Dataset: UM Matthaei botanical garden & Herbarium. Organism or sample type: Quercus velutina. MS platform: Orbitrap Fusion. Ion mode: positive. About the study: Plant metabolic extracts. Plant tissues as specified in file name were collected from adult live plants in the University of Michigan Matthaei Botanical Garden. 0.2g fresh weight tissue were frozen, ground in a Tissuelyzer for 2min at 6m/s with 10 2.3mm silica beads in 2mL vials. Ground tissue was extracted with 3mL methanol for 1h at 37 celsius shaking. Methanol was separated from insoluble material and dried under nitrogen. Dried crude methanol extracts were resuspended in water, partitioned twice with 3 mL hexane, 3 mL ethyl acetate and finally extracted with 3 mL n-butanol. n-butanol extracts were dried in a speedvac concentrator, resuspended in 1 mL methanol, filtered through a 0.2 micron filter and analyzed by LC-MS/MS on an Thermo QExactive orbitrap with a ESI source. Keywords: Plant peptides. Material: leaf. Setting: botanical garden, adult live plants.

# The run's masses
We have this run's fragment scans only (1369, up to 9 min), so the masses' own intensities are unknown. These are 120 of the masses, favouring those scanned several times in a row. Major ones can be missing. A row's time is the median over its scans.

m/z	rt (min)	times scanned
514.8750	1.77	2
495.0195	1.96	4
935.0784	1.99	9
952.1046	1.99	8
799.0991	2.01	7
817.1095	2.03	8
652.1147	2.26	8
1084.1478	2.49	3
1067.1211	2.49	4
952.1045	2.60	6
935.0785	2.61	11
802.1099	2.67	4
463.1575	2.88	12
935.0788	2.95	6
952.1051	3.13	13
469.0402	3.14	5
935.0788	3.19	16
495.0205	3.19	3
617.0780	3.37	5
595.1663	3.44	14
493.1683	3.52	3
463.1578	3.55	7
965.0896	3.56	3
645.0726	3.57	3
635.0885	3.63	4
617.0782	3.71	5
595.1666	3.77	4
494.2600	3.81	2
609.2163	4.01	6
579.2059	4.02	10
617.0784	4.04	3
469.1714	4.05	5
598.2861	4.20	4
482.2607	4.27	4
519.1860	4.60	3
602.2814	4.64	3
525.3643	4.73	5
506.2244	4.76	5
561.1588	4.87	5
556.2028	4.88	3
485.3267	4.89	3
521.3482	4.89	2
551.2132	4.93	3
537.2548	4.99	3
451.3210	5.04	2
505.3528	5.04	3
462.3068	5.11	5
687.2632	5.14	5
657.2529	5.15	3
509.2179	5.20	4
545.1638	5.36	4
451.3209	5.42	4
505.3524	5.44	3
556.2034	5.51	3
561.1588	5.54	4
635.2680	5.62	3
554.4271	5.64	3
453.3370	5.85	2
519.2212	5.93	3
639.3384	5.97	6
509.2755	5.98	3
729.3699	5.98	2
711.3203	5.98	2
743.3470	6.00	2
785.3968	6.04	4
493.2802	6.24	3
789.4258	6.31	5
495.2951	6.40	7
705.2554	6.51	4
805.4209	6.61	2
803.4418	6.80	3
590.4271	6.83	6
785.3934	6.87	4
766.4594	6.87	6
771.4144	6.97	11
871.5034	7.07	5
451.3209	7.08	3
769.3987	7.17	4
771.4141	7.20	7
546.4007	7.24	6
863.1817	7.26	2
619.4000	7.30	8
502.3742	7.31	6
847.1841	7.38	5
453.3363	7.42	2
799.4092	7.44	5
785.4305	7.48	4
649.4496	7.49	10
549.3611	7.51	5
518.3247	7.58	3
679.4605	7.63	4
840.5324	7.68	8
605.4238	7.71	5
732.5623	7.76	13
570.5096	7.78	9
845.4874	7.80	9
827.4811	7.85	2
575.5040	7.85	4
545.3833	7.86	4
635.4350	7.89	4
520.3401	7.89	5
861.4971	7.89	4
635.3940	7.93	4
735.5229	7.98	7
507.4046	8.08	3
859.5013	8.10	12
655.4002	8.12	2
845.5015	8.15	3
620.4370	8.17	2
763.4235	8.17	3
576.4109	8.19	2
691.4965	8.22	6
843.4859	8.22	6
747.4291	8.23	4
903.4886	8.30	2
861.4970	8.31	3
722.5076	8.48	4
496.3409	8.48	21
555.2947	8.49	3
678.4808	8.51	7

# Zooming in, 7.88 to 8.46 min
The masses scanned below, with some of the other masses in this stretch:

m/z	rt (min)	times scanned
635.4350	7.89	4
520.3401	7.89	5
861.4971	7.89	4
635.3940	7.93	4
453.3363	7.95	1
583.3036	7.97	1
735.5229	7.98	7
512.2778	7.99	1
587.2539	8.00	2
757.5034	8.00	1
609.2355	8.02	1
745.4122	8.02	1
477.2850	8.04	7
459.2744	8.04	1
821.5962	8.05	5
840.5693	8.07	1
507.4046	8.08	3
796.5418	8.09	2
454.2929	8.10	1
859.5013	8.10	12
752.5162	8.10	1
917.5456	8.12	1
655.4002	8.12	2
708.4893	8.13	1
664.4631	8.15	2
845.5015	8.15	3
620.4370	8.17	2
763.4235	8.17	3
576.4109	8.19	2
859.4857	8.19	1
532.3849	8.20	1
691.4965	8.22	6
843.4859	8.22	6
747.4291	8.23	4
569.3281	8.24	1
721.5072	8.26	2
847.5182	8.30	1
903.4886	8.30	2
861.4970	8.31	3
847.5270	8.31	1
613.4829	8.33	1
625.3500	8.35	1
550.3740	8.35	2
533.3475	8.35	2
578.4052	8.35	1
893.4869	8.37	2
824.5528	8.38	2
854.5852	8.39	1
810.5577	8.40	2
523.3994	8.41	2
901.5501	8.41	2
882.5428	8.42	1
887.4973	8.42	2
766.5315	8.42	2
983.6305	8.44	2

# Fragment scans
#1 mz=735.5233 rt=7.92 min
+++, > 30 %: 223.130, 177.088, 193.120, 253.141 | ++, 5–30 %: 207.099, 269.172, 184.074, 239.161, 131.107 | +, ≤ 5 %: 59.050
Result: By mass alone: 131.107 C7H15O2+. Candidate ion formulas, none certain: C37H76NaO12+, score 0.23.

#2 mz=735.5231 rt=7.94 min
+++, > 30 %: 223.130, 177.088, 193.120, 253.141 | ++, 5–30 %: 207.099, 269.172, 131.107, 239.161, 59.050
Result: By mass alone: 59.050 C3H7O+. Candidate ion formulas, none certain: C37H76NaO12+, score 0.24.

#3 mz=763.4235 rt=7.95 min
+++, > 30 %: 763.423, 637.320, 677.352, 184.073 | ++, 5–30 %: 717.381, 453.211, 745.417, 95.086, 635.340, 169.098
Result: Mass differences fit H2O to 745.417, C2H6O to 717.381. By mass alone: 95.086 C7H11+.

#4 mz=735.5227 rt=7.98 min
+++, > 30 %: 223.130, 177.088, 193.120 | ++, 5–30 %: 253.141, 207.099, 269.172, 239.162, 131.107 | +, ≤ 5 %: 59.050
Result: Candidate ion formulas, none certain: C37H76NaO12+, score 0.22.

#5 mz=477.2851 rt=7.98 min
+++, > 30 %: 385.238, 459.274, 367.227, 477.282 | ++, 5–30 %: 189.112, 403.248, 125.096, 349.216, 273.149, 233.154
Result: The ion is C27H41O7+.
Peaks: 125.096 = C8H13O+; 189.112 = C9H17O4+; 233.154 = C15H21O2+; 273.149 = C17H21O3+; 349.216 = C24H29O2+; 367.227 = C24H31O3+; 385.238 = C24H33O4+ loss of C3H8O3; 403.248 = C24H35O5+ loss of C3H6O2; 459.274 = C27H39O6+ loss of H2O; 477.282 = precursor

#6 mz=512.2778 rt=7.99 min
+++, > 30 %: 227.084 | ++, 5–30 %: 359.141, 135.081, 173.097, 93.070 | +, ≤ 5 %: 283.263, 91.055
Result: Ion C27H43ClNO6+, likely [M+NH4]+ of C27H39ClO6; structure open.
Ranked candidates for C27H39ClO6 [M+NH4]+: CCCCOCCOCC(O)COc1ccc(C(C)(C)c2ccc(OCC(O)CCl)cc2)cc1 (in silico) 19%; something else 81%
Peaks: 91.055 = C7H7+; 93.070 = C7H9+; 135.081 = C9H11O+; 173.097 = C12H13O+; 227.084 = C12H16ClO2+; 283.263 = C18H35O2+

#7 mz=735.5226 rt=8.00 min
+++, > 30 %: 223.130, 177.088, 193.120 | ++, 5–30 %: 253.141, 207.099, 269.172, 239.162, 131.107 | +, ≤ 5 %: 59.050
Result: Candidate ion formulas, none certain: C37H76NaO12+, score 0.25.

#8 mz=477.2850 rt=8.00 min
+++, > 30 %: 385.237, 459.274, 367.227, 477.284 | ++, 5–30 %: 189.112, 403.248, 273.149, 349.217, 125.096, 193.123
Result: The ion is C27H41O7+.
Peaks: 125.096 = C8H13O+; 189.112 = C9H17O4+; 193.123 = C12H17O2+; 273.149 = C17H21O3+; 349.217 = C24H29O2+; 367.227 = C24H31O3+; 385.237 = C24H33O4+ loss of C3H8O3; 403.248 = C24H35O5+ loss of C3H6O2; 459.274 = C27H39O6+ loss of H2O; 477.284 = precursor

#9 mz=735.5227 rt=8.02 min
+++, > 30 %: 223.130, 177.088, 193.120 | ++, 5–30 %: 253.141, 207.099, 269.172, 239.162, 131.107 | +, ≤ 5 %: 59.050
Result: By mass alone: 131.107 C7H15O2+. Candidate ion formulas, none certain: C37H76NaO12+, score 0.24.

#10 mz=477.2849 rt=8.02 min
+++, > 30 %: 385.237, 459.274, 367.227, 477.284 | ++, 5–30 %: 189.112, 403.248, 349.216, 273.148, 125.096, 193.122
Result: The ion is C27H41O7+.
Peaks: 125.096 = C8H13O+; 189.112 = C9H17O4+; 193.122 = C12H17O2+; 273.148 = C17H21O3+; 349.216 = C24H29O2+; 367.227 = C24H31O3+; 385.237 = C24H33O4+ loss of C3H8O3; 403.248 = C24H35O5+ loss of C3H6O2; 459.274 = C27H39O6+ loss of H2O; 477.284 = precursor

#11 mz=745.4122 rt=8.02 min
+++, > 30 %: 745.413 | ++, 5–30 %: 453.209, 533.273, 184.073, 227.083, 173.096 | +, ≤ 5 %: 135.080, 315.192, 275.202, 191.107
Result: Candidate ion formulas, none certain: C39H62NaO12+, score 0.14.

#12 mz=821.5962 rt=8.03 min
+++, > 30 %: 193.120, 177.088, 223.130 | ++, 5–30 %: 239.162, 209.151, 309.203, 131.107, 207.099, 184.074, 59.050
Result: By mass alone: 131.107 C7H15O2+, 59.050 C3H7O+.

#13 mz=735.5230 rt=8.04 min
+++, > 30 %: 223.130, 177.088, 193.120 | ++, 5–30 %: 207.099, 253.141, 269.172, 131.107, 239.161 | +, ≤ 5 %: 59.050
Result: Candidate ion formulas, none certain: C37H76NaO12+, score 0.09.

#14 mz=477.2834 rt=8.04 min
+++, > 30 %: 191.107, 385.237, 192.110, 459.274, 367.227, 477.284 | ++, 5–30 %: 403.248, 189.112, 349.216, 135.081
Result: The ion is C27H41O7+.
Peaks: 135.081 = C9H11O+; 189.112 = C9H17O4+; 191.107 = C12H15O2+; 349.216 = C24H29O2+; 367.227 = C24H31O3+; 385.237 = C24H33O4+ loss of C3H8O3; 403.248 = C24H35O5+ loss of C3H6O2; 459.274 = C27H39O6+ loss of H2O; 477.284 = precursor

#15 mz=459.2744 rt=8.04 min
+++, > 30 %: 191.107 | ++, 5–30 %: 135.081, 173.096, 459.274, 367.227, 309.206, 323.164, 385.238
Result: The ion is C27H39O6+. Class: Benzene and substituted derivatives.
Peaks: 135.081 = C9H11O+; 173.096 = C12H13O+; 191.107 = C12H15O2+; 309.206 = C18H29O4+; 367.227 = C24H31O3+ loss of C3H8O3; 385.238 = C24H33O4+ loss of C3H6O2; 459.274 = precursor

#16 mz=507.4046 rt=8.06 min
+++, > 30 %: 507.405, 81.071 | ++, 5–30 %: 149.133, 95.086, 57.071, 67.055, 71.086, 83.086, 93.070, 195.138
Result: Ion formula probably C31H55O5+.
Peaks: 57.071 = C4H9+; 67.055 = C5H7+; 71.086 = C5H11+; 81.071 = C6H9+; 83.086 = C6H11+; 93.070 = C7H9+; 95.086 = C7H11+; 149.133 = C11H17+; 195.138 = C12H19O2+; 507.405 = precursor

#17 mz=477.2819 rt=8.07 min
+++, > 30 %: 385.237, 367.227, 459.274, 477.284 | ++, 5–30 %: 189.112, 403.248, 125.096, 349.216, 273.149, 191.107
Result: The ion is C27H41O7+.
Peaks: 125.096 = C8H13O+; 189.112 = C9H17O4+; 191.107 = C12H15O2+; 273.149 = C17H21O3+; 349.216 = C24H29O2+; 367.227 = C24H31O3+; 385.237 = C24H33O4+ loss of C3H8O3; 403.248 = C24H35O5+ loss of C3H6O2; 459.274 = C27H39O6+ loss of H2O; 477.284 = precursor

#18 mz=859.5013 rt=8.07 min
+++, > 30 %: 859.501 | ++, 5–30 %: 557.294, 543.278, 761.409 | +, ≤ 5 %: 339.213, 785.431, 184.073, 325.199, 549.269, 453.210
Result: No annotation.

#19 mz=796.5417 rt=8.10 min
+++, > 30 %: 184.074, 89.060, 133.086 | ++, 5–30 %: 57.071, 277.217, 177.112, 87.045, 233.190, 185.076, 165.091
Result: By mass alone: 89.060 C4H9O2+, 87.045 C4H7O2+, 57.071 C4H9+.

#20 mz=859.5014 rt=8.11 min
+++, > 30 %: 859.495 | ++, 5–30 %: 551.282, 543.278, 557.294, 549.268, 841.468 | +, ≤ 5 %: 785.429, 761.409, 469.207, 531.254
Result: No annotation.

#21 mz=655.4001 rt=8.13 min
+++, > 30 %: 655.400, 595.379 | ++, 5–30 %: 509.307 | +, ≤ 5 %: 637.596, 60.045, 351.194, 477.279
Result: Mass differences fit C2H4O2 to 595.379. By mass alone: 60.045 C2H6NO+.

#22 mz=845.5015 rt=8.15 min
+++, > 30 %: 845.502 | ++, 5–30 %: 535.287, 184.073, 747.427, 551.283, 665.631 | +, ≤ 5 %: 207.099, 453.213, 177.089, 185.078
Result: Unknown.

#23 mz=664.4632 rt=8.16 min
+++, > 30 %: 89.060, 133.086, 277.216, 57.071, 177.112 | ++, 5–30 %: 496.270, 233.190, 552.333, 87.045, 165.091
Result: [M+NH4]+ of C34H62O11; best candidate, uncertain: Oxtoxynol-10, CC(C)(C)CC(C)(C)c1ccc(OCCOCCOCCOCCOCCOCCOCCOCCOCCOCCO)cc1.
Ranked candidates for C34H62O11 [M+NH4]+: Oxtoxynol-10, CC(C)(C)CC(C)(C)c1ccc(OCCOCCOCCOCCOCCOCCOCCOCCOCCOCCO)cc1 51%; CCCCCCCCc1ccccc1OCCOCCOCCOCCOCCOCCOCCOCCOCCOCCO 3%; CCCCCC(C)(C)c1ccc(OCCOCCOCCOCCOCCOCCOCCOCCOCCOCCO)cc1 3%; something else 43%
Peaks: 57.071 = C4H9+; 87.045 = C4H7O2+; 89.060 = C4H9O2+; 133.086 = C6H13O3+; 165.091 = C10H13O2+; 177.112 = C8H17O4+; 233.190 = C16H25O+; 277.216 = C18H29O2+

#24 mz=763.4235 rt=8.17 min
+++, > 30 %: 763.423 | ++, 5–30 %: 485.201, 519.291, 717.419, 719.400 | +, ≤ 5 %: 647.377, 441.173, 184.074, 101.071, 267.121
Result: Ion C39H64NaO13+, likely [M+Na]+ of C39H64O13; structure open. A better scan would help confirm this.
Peaks: 267.121 = C12H20NaO5+; 441.173 = C19H30NaO10+; 647.377 = C34H56NaO10+; 717.419 = C38H62NaO11+ loss of CH2O2; 763.423 = precursor

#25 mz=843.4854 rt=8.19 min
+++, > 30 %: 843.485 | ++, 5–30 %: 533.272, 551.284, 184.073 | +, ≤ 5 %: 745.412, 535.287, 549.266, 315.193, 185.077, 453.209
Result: Not annotated.

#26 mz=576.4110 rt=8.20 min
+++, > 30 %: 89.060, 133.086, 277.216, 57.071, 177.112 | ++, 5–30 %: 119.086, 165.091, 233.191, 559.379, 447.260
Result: [M+NH4]+ of C30H54O9; best candidate, uncertain: Anapoe-X-114, CC(C)(C)CC(C)(C)c1ccc(OCCOCCOCCOCCOCCOCCOCCOCCO)cc1.
Ranked candidates for C30H54O9 [M+NH4]+: Anapoe-X-114, CC(C)(C)CC(C)(C)c1ccc(OCCOCCOCCOCCOCCOCCOCCOCCO)cc1 52%; CCCCCCCCc1ccc(OCCOCCOCCOCCOCCOCCOCCOCCO)cc1 11%; something else 37%
Peaks: 57.071 = C4H9+; 89.060 = C4H9O2+; 119.086 = C9H11+; 133.086 = C6H13O3+; 165.091 = C10H13O2+; 177.112 = C8H17O4+; 233.191 = C16H25O+; 277.216 = C18H29O2+; 447.260 = C22H39O9+

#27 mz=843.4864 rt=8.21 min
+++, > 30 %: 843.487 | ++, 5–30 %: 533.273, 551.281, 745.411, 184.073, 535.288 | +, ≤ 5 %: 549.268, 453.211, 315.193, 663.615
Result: No confident match or formula.

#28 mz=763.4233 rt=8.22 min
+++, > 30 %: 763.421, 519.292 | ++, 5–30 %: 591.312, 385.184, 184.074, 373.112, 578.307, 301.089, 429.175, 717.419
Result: Mass differences fit CH2O2 to 717.419.

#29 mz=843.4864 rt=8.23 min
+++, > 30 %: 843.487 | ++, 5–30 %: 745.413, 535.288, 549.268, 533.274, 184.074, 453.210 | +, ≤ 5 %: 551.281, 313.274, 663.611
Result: Ion C45H72NaO13+, likely [M+Na]+ of C45H72O13; structure open. A better scan would help confirm this.
Peaks: 313.274 = C19H37O3+; 453.210 = C21H34NaO9+; 535.288 = C27H44NaO9+; 551.281 = C27H44NaO10+; 843.487 = precursor

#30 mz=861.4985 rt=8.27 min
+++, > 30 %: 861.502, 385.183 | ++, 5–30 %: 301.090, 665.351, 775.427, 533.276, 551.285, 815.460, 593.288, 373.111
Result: Mass differences fit C2H6O to 815.460.

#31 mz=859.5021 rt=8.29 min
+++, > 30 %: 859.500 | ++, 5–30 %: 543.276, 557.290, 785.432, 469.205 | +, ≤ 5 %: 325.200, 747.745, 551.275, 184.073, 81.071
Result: By mass alone: 81.071 C6H9+.

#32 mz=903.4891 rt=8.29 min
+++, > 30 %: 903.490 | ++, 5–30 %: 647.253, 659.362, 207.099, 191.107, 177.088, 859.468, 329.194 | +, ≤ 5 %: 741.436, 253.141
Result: Mass differences fit C6H10O5 to 741.436.

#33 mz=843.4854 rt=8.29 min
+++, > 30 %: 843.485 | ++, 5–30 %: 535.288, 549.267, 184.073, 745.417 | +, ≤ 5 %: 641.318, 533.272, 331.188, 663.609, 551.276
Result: No annotation.

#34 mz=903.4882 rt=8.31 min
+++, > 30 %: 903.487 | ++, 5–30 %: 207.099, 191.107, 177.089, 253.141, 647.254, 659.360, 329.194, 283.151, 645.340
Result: No annotation.

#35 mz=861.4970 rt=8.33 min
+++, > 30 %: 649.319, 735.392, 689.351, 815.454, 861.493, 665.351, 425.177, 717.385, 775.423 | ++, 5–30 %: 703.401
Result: Mass differences fit C2H6O to 815.454.

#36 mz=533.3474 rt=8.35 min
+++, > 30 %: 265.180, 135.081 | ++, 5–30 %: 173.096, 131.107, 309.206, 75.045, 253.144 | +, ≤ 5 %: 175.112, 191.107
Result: [M+H]+ of C31H48O7, probably CCCCOCCOCC(O)COc1ccc(C(C)(C)c2ccc(OCC(O)COCCCC)cc2)cc1.
Ranked candidates for C31H48O7 [M+H]+: CCCCOCCOCC(O)COc1ccc(C(C)(C)c2ccc(OCC(O)COCCCC)cc2)cc1 74%; something else 26%
Peaks: 75.045 = C3H7O2+; 131.107 = C7H15O2+; 135.081 = C9H11O+; 173.096 = C12H13O+; 175.112 = C12H15O+; 191.107 = C12H15O2+; 253.144 = C14H21O4+; 265.180 = C16H25O3+ from *C(C)(C)c1ccc(OCC(O)COCCCC)cc1; 309.206 = C18H29O4+ from *C(C)(C)c1ccc(OCC(O)COCCOCCCC)cc1

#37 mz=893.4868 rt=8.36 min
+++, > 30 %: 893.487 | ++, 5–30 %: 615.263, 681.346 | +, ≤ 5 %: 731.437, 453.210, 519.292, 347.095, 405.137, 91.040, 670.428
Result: Ion formula probably C45H74NaO16+. A better scan would help confirm this.
Peaks: 91.040 = C3H7O3+; 347.095 = C12H20NaO10+; 405.137 = C15H26NaO11+; 453.210 = C21H34NaO9+; 519.292 = C27H44NaO8+; 731.437 = C39H64NaO11+; 893.487 = precursor

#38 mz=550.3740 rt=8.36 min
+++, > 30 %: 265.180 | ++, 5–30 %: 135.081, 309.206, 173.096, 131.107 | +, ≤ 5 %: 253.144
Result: Elutes with scan 36, and the two masses fit one molecule, C31H48O7, as [M+H]+ there and [M+NH4]+ here. [M+NH4]+ of C31H48O7; best candidate, uncertain: CCCCOCCOCC(O)COc1ccc(C(C)(C)c2ccc(OCC(O)COCCCC)cc2)cc1.
Ranked candidates for C31H48O7 [M+NH4]+: CCCCOCCOCC(O)COc1ccc(C(C)(C)c2ccc(OCC(O)COCCCC)cc2)cc1 65%; CC(C)COCCOCC(O)COc1ccc(C(C)(C)c2ccc(OCC(O)COCC(C)C)cc2)cc1 (in silico) 3%; something else 32%
Peaks: 131.107 = C7H15O2+; 135.081 = C9H11O+; 173.096 = C12H13O+; 253.144 = C14H21O4+; 265.180 = C16H25O3+; 309.206 = C18H29O4+

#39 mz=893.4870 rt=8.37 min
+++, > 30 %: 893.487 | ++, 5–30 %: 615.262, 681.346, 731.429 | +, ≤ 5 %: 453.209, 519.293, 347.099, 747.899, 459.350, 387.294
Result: Ion formula probably C45H74NaO16+. A better scan would help confirm this.
Peaks: 347.099 = C14H19O10+; 459.350 = C29H47O4+; 519.293 = C27H44NaO8+; 615.262 = C27H44NaO14+; 893.487 = precursor

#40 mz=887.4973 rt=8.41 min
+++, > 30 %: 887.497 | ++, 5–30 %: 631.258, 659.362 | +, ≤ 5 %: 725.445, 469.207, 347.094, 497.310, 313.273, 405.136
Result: Ion C43H76NaO17+, likely [M+Na]+ of C43H76O17; structure open. This ion alone may not settle the call.
Peaks: 313.273 = C19H37O3+; 347.094 = C12H20NaO10+; 405.136 = C15H26NaO11+; 631.258 = C27H44NaO15+; 725.445 = C37H66NaO12+; 887.497 = precursor

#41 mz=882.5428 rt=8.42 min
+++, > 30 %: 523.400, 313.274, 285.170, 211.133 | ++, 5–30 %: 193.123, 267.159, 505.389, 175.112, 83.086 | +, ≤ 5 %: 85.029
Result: Elutes with scan 40, and together they fit one molecule, C43H76O17, as [M+Na]+ there and [M+NH4]+ here. So this ion is probably C43H80NO17+.
Peaks: 83.086 = C6H11+; 85.029 = C4H5O2+; 175.112 = C12H15O+; 193.123 = C12H17O2+; 211.133 = C12H19O3+; 267.159 = C15H23O4+; 285.170 = C15H25O5+; 313.274 = C19H37O3+; 505.389 = C31H53O5+; 523.400 = C31H55O6+

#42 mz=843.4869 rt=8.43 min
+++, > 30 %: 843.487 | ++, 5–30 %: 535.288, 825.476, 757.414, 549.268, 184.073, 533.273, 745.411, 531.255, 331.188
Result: Mass differences fit H2O to 825.476.

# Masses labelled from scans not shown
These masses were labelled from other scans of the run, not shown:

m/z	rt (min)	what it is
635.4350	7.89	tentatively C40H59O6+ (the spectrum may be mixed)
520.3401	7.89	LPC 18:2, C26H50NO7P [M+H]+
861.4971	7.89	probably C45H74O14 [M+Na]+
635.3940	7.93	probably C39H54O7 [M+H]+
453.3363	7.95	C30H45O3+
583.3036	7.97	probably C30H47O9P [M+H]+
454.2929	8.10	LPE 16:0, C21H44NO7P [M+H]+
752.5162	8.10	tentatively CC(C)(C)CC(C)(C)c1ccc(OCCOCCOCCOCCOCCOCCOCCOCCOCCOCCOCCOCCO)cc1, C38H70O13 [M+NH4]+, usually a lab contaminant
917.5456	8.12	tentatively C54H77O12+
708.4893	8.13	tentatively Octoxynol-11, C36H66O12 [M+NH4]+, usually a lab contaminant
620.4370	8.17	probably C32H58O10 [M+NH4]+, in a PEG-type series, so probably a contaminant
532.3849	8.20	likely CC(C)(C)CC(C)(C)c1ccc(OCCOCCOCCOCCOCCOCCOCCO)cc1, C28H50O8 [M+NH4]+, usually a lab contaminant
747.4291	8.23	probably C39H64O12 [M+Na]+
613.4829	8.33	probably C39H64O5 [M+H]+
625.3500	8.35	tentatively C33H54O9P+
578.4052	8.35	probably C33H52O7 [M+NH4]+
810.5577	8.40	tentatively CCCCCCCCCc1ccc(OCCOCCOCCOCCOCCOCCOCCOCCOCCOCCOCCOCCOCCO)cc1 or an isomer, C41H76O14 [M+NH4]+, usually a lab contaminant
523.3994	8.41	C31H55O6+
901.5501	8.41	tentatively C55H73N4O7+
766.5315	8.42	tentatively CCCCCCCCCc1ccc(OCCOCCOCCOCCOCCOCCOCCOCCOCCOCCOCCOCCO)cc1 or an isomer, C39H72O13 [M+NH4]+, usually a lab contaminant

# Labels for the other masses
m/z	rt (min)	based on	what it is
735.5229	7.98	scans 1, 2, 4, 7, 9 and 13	not assigned
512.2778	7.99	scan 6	probably C27H39ClO6 [M+NH4]+
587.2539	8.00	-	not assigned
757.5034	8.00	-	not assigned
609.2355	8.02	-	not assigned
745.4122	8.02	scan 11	not assigned
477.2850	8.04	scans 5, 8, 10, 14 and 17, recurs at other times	C27H41O7+ (perhaps background, or a peak's tail)
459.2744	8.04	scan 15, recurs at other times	C27H39O6+ (perhaps background, or a peak's tail)
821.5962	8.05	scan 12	not assigned
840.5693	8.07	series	likely a PEG-type polymer or detergent, one of a series with steps of C2H4O
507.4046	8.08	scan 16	tentatively C31H55O5+
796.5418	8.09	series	likely a PEG-type polymer or detergent, one of a series with steps of C2H4O
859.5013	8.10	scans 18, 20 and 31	not assigned
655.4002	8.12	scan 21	not assigned
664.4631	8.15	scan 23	tentatively Oxtoxynol-10, C34H62O11 [M+NH4]+, usually a lab contaminant
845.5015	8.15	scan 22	not assigned
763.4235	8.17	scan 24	probably C39H64O13 [M+Na]+
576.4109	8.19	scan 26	tentatively Anapoe-X-114, C30H54O9 [M+NH4]+, usually a lab contaminant
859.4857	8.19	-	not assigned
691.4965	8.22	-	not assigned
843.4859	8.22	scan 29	probably C45H72O13 [M+Na]+
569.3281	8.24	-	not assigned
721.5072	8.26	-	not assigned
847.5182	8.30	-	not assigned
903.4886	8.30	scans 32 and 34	not assigned
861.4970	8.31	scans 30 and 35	not assigned
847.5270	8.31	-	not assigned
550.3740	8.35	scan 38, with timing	probably [M+NH4]+ of the molecule that gives 533.3475 (C31H48O7), usually a lab contaminant
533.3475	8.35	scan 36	likely CCCCOCCOCC(O)COc1ccc(C(C)(C)c2ccc(OCC(O)COCCCC)cc2)cc1, C31H48O7 [M+H]+, usually a lab contaminant
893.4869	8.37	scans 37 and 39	tentatively C45H74NaO16+
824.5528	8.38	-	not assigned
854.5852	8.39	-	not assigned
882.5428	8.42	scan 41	probably C43H76O17 [M+NH4]+
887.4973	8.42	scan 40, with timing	probably [M+Na]+ of the molecule that gives 882.5428 (C43H76O17)
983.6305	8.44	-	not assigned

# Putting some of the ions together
- At 8.35 min, 2 masses probably come from one molecule, likely CCCCOCCOCC(O)COc1ccc(C(C)(C)c2ccc(OCC(O)COCCCC)cc2)cc1 (C31H48O7), usually a lab contaminant: 533.3475 [M+H]+ and 550.3740 [M+NH4]+.
- At 8.42 min, 2 masses probably come from one molecule, C43H76O17: 882.5428 [M+NH4]+ and 887.4973 [M+Na]+.